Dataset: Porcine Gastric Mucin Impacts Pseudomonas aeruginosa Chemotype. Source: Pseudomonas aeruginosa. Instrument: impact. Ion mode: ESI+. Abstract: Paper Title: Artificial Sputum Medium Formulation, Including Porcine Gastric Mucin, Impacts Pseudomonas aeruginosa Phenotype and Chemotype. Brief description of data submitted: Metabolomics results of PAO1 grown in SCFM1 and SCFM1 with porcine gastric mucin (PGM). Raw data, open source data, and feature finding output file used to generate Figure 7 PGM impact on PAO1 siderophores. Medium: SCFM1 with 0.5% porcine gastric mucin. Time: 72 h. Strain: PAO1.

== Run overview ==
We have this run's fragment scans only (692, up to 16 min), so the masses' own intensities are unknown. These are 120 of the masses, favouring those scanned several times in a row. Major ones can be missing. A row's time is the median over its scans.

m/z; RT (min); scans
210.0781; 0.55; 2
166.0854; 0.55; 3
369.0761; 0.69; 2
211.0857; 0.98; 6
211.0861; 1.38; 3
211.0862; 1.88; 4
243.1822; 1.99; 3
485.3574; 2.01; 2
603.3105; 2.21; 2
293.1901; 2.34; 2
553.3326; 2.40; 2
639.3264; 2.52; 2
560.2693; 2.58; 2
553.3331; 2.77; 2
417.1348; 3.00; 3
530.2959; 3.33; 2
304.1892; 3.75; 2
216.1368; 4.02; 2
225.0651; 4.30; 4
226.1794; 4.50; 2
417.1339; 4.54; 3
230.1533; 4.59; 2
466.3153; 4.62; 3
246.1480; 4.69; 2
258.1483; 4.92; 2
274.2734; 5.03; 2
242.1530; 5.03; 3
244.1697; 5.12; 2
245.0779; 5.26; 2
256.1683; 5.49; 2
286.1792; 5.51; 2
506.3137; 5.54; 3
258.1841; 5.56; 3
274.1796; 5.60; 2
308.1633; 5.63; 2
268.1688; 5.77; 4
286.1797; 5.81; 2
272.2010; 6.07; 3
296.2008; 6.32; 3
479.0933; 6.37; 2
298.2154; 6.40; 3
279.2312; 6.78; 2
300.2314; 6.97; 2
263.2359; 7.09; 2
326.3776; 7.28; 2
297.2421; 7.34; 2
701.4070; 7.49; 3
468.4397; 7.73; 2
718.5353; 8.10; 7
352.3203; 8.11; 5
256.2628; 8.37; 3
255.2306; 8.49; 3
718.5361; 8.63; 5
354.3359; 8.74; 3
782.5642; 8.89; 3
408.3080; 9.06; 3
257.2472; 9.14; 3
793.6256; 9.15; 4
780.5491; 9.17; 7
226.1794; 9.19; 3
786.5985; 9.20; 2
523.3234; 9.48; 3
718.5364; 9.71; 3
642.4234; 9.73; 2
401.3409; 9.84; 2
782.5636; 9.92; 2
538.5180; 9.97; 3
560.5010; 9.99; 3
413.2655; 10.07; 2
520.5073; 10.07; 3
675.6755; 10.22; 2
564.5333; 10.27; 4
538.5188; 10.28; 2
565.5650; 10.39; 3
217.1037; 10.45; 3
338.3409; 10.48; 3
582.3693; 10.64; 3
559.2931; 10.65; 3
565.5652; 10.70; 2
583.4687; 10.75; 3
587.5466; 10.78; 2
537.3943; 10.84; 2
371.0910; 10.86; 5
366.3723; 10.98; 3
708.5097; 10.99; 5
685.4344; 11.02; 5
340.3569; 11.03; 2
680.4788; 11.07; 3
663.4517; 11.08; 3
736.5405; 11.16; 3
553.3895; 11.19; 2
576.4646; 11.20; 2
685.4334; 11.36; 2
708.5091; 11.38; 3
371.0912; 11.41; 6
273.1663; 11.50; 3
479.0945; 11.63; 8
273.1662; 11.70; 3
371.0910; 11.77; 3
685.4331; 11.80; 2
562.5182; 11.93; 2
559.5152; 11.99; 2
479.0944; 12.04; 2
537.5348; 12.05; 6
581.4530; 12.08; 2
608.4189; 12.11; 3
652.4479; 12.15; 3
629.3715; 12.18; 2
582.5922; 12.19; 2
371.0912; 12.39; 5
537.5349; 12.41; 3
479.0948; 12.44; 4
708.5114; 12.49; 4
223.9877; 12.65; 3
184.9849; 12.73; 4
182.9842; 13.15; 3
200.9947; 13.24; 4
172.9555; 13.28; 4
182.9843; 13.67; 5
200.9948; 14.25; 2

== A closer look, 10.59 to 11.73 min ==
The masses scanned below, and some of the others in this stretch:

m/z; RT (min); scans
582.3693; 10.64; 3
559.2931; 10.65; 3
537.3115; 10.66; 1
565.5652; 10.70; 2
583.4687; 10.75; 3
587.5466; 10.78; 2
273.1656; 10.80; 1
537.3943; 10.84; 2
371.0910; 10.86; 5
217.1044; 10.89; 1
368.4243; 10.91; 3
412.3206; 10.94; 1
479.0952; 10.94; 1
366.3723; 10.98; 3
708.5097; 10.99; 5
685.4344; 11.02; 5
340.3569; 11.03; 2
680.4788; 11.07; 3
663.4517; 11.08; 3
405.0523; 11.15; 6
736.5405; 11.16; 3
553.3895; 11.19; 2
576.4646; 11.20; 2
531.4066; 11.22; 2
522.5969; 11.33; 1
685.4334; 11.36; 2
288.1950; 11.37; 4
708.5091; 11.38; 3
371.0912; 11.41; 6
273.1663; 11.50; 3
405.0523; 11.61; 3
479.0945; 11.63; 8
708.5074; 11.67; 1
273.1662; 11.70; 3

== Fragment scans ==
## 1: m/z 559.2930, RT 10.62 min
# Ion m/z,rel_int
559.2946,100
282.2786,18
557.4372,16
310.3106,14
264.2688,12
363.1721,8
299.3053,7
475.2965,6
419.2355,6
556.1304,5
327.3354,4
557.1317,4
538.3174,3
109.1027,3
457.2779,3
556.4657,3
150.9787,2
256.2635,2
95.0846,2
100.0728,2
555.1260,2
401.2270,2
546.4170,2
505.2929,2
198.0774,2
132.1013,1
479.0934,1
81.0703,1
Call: Fragments with one fitting formula: 95.0846 C7H11+, 81.0703 C6H9+.

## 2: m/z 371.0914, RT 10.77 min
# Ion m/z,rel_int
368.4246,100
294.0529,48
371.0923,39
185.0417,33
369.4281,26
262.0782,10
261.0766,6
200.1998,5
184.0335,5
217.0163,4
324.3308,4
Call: Ion formula probably C24H19S2+. Some main peaks are unassigned, so the spectrum may be mixed.

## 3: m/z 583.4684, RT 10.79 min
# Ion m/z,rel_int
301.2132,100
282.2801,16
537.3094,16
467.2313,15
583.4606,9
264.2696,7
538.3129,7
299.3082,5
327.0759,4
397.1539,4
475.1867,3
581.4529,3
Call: Ion C36H64NaO4+, likely [M+Na]+ of C36H64O4; structure open. Confidence 0.91.
Chance of each structure for C36H64O4 [M+Na]+:
  CCC=CCC=CCC=CCCCCCCCC(=O)OC(CCCCCC)CCCCCCCCCCC(=O)O: 0.16
  CCC=CCC=CCC=CCCCCCCCC(=O)OC(CCCCCCCCC)CCCCCCCC(=O)O: 0.13
  CCC=CCC=CCC=CCCCCCCCC(=O)OC(CCCCCCCCCC)CCCCCCC(=O)O: 0.07
  CCC=CCC=CCC=CCCCCCCCC(=O)OC(CCCCCCC)CCCCCCCCCC(=O)O: 0.06
  CCC=CCC=CCC=CCCCCCCCC(=O)OC(CCCCCCCC)CCCCCCCCC(=O)O: 0.05
  none of these: 0.53
Peak assignments:
  301.2132 C18H30NaO2+

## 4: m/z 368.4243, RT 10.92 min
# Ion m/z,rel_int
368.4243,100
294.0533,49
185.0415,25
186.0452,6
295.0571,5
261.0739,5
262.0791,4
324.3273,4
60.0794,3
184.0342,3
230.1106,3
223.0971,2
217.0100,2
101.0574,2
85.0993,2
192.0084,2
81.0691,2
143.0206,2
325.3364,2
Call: Ion formula probably C25H54N+. A better scan would help confirm this.

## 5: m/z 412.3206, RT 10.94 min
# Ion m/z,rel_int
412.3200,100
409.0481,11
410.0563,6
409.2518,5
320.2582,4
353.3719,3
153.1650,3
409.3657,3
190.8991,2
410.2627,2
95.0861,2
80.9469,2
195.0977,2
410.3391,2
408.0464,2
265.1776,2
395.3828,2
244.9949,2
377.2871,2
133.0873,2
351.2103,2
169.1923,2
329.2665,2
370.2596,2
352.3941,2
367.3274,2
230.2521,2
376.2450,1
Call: Ion formula probably C27H42NO2+.

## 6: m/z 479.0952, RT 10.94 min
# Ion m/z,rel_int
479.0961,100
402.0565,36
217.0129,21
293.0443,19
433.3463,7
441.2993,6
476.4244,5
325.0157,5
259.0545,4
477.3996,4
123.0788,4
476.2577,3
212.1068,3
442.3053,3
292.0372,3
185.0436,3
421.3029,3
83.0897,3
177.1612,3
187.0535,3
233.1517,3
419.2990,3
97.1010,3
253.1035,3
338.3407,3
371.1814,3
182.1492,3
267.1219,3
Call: Ion C30H23S3+, likely [M]+ of C30H23S3; structure open. Confidence 0.87. Class: Thioethers. A better scan would help confirm this.
Chance of each structure for C30H23S3 [M]+:
  phenyl-bis(4-phenylsulfanylphenyl)sulfanium, c1ccc(Sc2ccc([S+](c3ccccc3)c3ccc(Sc4ccccc4)cc3)cc2)cc1: 0.41
  c1ccc(Sc2ccc(Sc3ccc([S+](c4ccccc4)c4ccccc4)cc3)cc2)cc1: 0.08
  none of these: 0.51
Peak assignments:
  217.0129 C12H9S2+
  293.0443 C18H13S2+
  325.0157 C18H13S3+
  402.0565 C24H18S3+•
  479.0961 precursor

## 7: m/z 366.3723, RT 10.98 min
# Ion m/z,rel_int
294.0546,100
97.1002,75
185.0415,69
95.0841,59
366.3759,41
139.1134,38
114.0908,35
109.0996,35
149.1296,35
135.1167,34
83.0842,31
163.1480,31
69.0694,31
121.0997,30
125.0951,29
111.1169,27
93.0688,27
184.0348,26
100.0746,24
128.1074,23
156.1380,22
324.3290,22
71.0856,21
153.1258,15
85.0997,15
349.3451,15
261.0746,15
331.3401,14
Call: Composition C24H48NO+; not identified further.

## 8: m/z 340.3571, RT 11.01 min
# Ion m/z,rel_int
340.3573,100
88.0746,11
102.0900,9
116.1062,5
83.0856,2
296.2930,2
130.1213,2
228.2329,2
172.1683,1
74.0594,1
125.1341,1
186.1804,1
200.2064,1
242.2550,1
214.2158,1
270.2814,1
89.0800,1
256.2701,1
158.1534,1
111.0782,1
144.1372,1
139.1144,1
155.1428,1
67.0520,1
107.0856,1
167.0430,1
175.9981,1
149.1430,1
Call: Tentatively amylamine-C17:0, CCCCCCCCCCCCCCCCC(=O)NCCCCC or a related isomer (C22H45NO, [M+H]+). Confidence 0.63. Class: Fatty Acyls.
Peak assignments:
  74.0594 C3H8NO+
  83.0856 C6H11+
  88.0746 C4H10NO+
  107.0856 C8H11+
  116.1062 C6H14NO+
  130.1213 C7H16NO+
  144.1372 C8H18NO+
  155.1428 C10H19O+
  158.1534 C9H20NO+
  172.1683 C10H22NO+
  214.2158 C13H28NO+
  296.2930 C19H38NO+ (C3H8 lost)
  340.3573 precursor

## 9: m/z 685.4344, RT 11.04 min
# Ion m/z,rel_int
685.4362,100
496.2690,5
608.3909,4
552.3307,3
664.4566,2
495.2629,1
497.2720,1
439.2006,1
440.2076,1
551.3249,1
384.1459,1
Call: Ion C42H63NaO4P+, likely [M+Na]+ of C42H63O4P; structure open. Confidence 0.76.
Peak assignments:
  496.2690 C28H42NaO4P+•
  552.3307 C32H50NaO4P+•
  685.4362 precursor

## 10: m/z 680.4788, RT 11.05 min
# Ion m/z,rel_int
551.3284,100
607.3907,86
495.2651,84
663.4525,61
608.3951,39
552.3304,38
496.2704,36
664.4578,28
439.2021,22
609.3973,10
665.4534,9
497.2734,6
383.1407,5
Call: Comes out with scan 9, and together they fit one molecule, C42H63O4P, as [M+Na]+ there and [M+NH4]+ here. [M+NH4]+ of C42H63O4P, probably Tris(2,4-di-tert-butylphenyl)phosphate, CC(C)(C)c1ccc(OP(=O)(Oc2ccc(C(C)(C)C)cc2C(C)(C)C)Oc2ccc(C(C)(C)C)cc2C(C)(C)C)c(C(C)(C)C)c1. Confidence 0.80. Class: Organic phosphoric acids and derivatives.
Chance of each structure for C42H63O4P [M+NH4]+:
  Tris(2,4-di-tert-butylphenyl)phosphate, CC(C)(C)c1ccc(OP(=O)(Oc2ccc(C(C)(C)C)cc2C(C)(C)C)Oc2ccc(C(C)(C)C)cc2C(C)(C)C)c(C(C)(C)C)c1: 0.80
  none of these: 0.20
Peak assignments:
  383.1407 C22H24O4P+
  439.2021 C26H32O4P+
  495.2651 C30H40O4P+
  551.3284 C34H48O4P+
  607.3907 C38H56O4P+ (C4H11N lost)
  663.4525 C42H64O4P+ (NH3 lost)

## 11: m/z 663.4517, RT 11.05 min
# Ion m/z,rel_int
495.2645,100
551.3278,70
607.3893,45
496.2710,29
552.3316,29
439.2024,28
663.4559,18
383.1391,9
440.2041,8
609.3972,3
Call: Elutes with scan 10, and the two masses fit one molecule, C42H63O4P, as [M+NH4]+ there and [M+H]+ here. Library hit: Tris(2,4-di-tert-butylphenyl)phosphate; C42H63O4P; [M+H]+; CC(C)(C)c1ccc(OP(=O)(Oc2ccc(C(C)(C)C)cc2C(C)(C)C)Oc2ccc(C(C)(C)C)cc2C(C)(C)C)c(C(C)(C)C)c1.
Peak assignments:
  383.1391 C22H24O4P+
  439.2024 C26H32O4P+
  495.2645 C30H40O4P+
  496.2710 C30H41O4P+•
  551.3278 C34H48O4P+
  607.3893 C38H56O4P+ (C4H8 lost)
  663.4559 precursor

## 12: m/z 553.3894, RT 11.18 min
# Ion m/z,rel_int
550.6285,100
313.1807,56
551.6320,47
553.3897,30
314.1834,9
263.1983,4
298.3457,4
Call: Ion formula probably C30H58NaO5S+. Some main peaks are unassigned, so the spectrum may be mixed.

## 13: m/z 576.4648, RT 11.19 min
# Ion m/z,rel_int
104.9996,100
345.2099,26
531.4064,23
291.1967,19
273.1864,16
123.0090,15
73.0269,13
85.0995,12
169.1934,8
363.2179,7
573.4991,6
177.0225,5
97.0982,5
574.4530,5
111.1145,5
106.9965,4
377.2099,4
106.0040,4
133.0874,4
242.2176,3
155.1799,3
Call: Ion C32H66NO5S+, likely [M+NH4]+ of C32H62O5S; structure open. A better scan would help confirm this. Confidence 0.92.
Peak assignments:
  104.9996 C3H5O2S+
  106.9965 C2H3O5+
  273.1864 C15H29O2S+
  291.1967 C15H31O3S+
  363.2179 C18H35O5S+
  531.4064 C30H59O5S+ (C2H7N lost)

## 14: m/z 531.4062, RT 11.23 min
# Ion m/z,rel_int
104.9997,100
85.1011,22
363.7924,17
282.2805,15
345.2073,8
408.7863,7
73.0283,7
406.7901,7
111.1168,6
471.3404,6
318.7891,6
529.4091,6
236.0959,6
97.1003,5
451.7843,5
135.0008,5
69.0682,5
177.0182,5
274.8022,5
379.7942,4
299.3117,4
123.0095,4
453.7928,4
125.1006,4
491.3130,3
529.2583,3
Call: Likely CCCCCCCCCCCCOC(=O)CCSCCC(=O)OCCCCCCC(O)CCCCC or a close isomer (C30H58O5S, [M+H]+). Confidence 0.76.
Peak assignments:
  73.0283 C3H5O2+
  85.1011 C6H13+
  97.1003 C7H13+
  104.9997 C3H5O2S+
  111.1168 C8H15+
  345.2073 C18H33O4S+

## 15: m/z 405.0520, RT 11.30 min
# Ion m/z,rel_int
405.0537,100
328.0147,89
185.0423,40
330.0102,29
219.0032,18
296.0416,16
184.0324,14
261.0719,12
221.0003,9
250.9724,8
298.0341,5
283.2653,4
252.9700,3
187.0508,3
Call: Ion C24H18ClS2+, likely [M]+ of C24H18ClS2; structure open. Confidence 0.87.
Chance of each structure for C24H18ClS2 [M]+:
  Clc1ccc(Sc2ccc([S+](c3ccccc3)c3ccccc3)cc2)cc1 (in silico): 0.18
  (4-chlorophenyl)-phenyl-(4-phenylsulfanylphenyl)sulfanium, Clc1ccc([S+](c2ccccc2)c2ccc(Sc3ccccc3)cc2)cc1: 0.08
  none of these: 0.74
Peak assignments:
  185.0423 C12H9S+
  219.0032 C12H8ClS+
  261.0719 C18H13S+
  296.0416 C18H13ClS+•
  328.0147 C18H13ClS2+•
  405.0537 precursor

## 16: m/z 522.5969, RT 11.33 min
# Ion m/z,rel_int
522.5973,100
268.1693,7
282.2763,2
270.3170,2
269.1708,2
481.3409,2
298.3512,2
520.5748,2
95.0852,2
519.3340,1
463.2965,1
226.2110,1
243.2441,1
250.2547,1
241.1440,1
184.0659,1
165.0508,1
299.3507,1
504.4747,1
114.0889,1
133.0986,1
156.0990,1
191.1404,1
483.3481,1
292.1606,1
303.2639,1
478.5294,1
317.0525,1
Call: Ion formula probably C36H76N+. A better scan would help confirm this.

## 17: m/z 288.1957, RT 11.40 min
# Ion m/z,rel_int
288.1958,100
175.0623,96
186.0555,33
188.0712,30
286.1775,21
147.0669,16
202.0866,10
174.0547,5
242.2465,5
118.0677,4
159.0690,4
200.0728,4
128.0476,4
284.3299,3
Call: Ion formula probably C18H26NO2+. Confidence 0.89. Class: Quinolines and derivatives. A better scan would help confirm this.
Peak assignments:
  147.0669 C9H9NO+•
  174.0547 C10H8NO2+
  175.0623 C10H9NO2+•
  202.0866 C12H12NO2+ (C6H14 lost)
  288.1958 precursor

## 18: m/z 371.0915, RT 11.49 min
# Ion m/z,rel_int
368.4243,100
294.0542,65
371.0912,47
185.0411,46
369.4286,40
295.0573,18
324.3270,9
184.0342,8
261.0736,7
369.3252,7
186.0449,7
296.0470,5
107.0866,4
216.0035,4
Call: Ion formula probably C24H19S2+.

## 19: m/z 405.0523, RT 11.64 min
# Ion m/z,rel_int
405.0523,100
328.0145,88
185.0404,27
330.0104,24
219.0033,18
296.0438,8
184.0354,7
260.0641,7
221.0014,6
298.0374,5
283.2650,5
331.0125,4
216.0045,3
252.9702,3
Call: Ion C24H18ClS2+, likely [M]+ of C24H18ClS2; structure open. Confidence 0.87.
Chance of each structure for C24H18ClS2 [M]+:
  Clc1ccc(Sc2ccc([S+](c3ccccc3)c3ccccc3)cc2)cc1 (in silico): 0.18
  (4-chlorophenyl)-phenyl-(4-phenylsulfanylphenyl)sulfanium, Clc1ccc([S+](c2ccccc2)c2ccc(Sc3ccccc3)cc2)cc1: 0.08
  none of these: 0.74
Peak assignments:
  185.0404 C12H9S+
  219.0033 C12H8ClS+
  328.0145 C18H13ClS2+•
  405.0523 precursor

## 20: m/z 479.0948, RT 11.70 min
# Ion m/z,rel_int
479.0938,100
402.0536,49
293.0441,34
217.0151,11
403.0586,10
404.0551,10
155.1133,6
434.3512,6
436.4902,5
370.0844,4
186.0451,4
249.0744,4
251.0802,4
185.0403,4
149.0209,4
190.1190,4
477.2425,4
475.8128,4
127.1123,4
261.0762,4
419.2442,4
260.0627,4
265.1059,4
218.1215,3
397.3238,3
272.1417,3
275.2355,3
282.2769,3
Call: Ion C30H23S3+, likely [M]+ of C30H23S3; structure open. Confidence 0.87. Class: Thioethers. A better scan would help confirm this.
Chance of each structure for C30H23S3 [M]+:
  phenyl-bis(4-phenylsulfanylphenyl)sulfanium, c1ccc(Sc2ccc([S+](c3ccccc3)c3ccc(Sc4ccccc4)cc3)cc2)cc1: 0.41
  c1ccc(Sc2ccc(Sc3ccc([S+](c4ccccc4)c4ccccc4)cc3)cc2)cc1: 0.08
  none of these: 0.51
Peak assignments:
  293.0441 C18H13S2+
  479.0938 precursor

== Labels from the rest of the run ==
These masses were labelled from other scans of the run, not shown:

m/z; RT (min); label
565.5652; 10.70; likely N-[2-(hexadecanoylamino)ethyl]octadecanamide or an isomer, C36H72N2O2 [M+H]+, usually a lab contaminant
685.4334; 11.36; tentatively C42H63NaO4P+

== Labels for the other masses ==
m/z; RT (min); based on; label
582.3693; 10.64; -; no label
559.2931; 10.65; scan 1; no label
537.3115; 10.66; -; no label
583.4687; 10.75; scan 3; probably C36H64O4 [M+Na]+
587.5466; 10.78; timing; probably [M+Na]+ of the molecule that gives 565.5652 (likely N-[2-(hexadecanoylamino)ethyl]octadecanamide or an isomer), usually a lab contaminant
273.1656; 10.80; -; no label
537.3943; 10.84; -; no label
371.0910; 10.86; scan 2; tentatively C24H19S2+ (the spectrum may be mixed)
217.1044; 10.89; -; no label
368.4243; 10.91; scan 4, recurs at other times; tentatively C25H54N+ (perhaps background, or a peak's tail)
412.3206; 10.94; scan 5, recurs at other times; tentatively C27H42NO2+ (perhaps background, or a peak's tail)
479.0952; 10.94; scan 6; probably C30H23S3 [M]+
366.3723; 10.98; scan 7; probably C24H48NO+
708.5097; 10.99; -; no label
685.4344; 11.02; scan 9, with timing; probably [M+Na]+ of the molecule that gives 663.4517 (putatively Tris(2,4-di-tert-butylphenyl)phosphate), usually a lab contaminant
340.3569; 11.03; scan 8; tentatively amylamine-C17:0 or an isomer, C22H45NO [M+H]+
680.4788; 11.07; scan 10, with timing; probably [M+NH4]+ of the molecule that gives 663.4517 (putatively Tris(2,4-di-tert-butylphenyl)phosphate), usually a lab contaminant
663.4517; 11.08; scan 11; putatively Tris(2,4-di-tert-butylphenyl)phosphate, C42H63O4P [M+H]+, usually a lab contaminant
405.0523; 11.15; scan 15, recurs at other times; probably C24H18ClS2 [M]+ (perhaps background, or a peak's tail)
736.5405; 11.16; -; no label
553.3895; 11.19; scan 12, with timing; probably [M+Na]+ of the molecule that gives 531.4066 (likely CCCCCCCCCCCCOC(=O)CCSCCC(=O)OCCCCCCC(O)CCCCC or an isomer), usually a lab contaminant
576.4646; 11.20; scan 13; probably C32H62O5S [M+NH4]+
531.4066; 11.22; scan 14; likely CCCCCCCCCCCCOC(=O)CCSCCC(=O)OCCCCCCC(O)CCCCC or an isomer, C30H58O5S [M+H]+, usually a lab contaminant
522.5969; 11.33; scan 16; tentatively C36H76N+
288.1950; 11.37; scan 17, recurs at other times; tentatively C18H26NO2+ (perhaps background, or a peak's tail)
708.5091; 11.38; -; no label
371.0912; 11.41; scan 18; tentatively C24H19S2+
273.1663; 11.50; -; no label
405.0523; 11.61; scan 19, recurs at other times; probably C24H18ClS2 [M]+ (perhaps background, or a peak's tail)
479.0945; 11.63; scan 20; probably C30H23S3 [M]+
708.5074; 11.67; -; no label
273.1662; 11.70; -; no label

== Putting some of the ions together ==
- At 10.70 min, 2 masses probably come from one molecule, likely N-[2-(hexadecanoylamino)ethyl]octadecanamide or an isomer (C36H72N2O2), usually a lab contaminant: 565.5652 [M+H]+ and 587.5466 [M+Na]+.
- At 11.08 min, 3 masses probably come from one molecule, putatively Tris(2,4-di-tert-butylphenyl)phosphate (C42H63O4P), usually a lab contaminant: 663.4517 [M+H]+, 685.4344 [M+Na]+ and 680.4788 [M+NH4]+.
- At 11.22 min, 2 masses probably come from one molecule, likely CCCCCCCCCCCCOC(=O)CCSCCC(=O)OCCCCCCC(O)CCCCC or an isomer (C30H58O5S), usually a lab contaminant: 531.4066 [M+H]+ and 553.3895 [M+Na]+.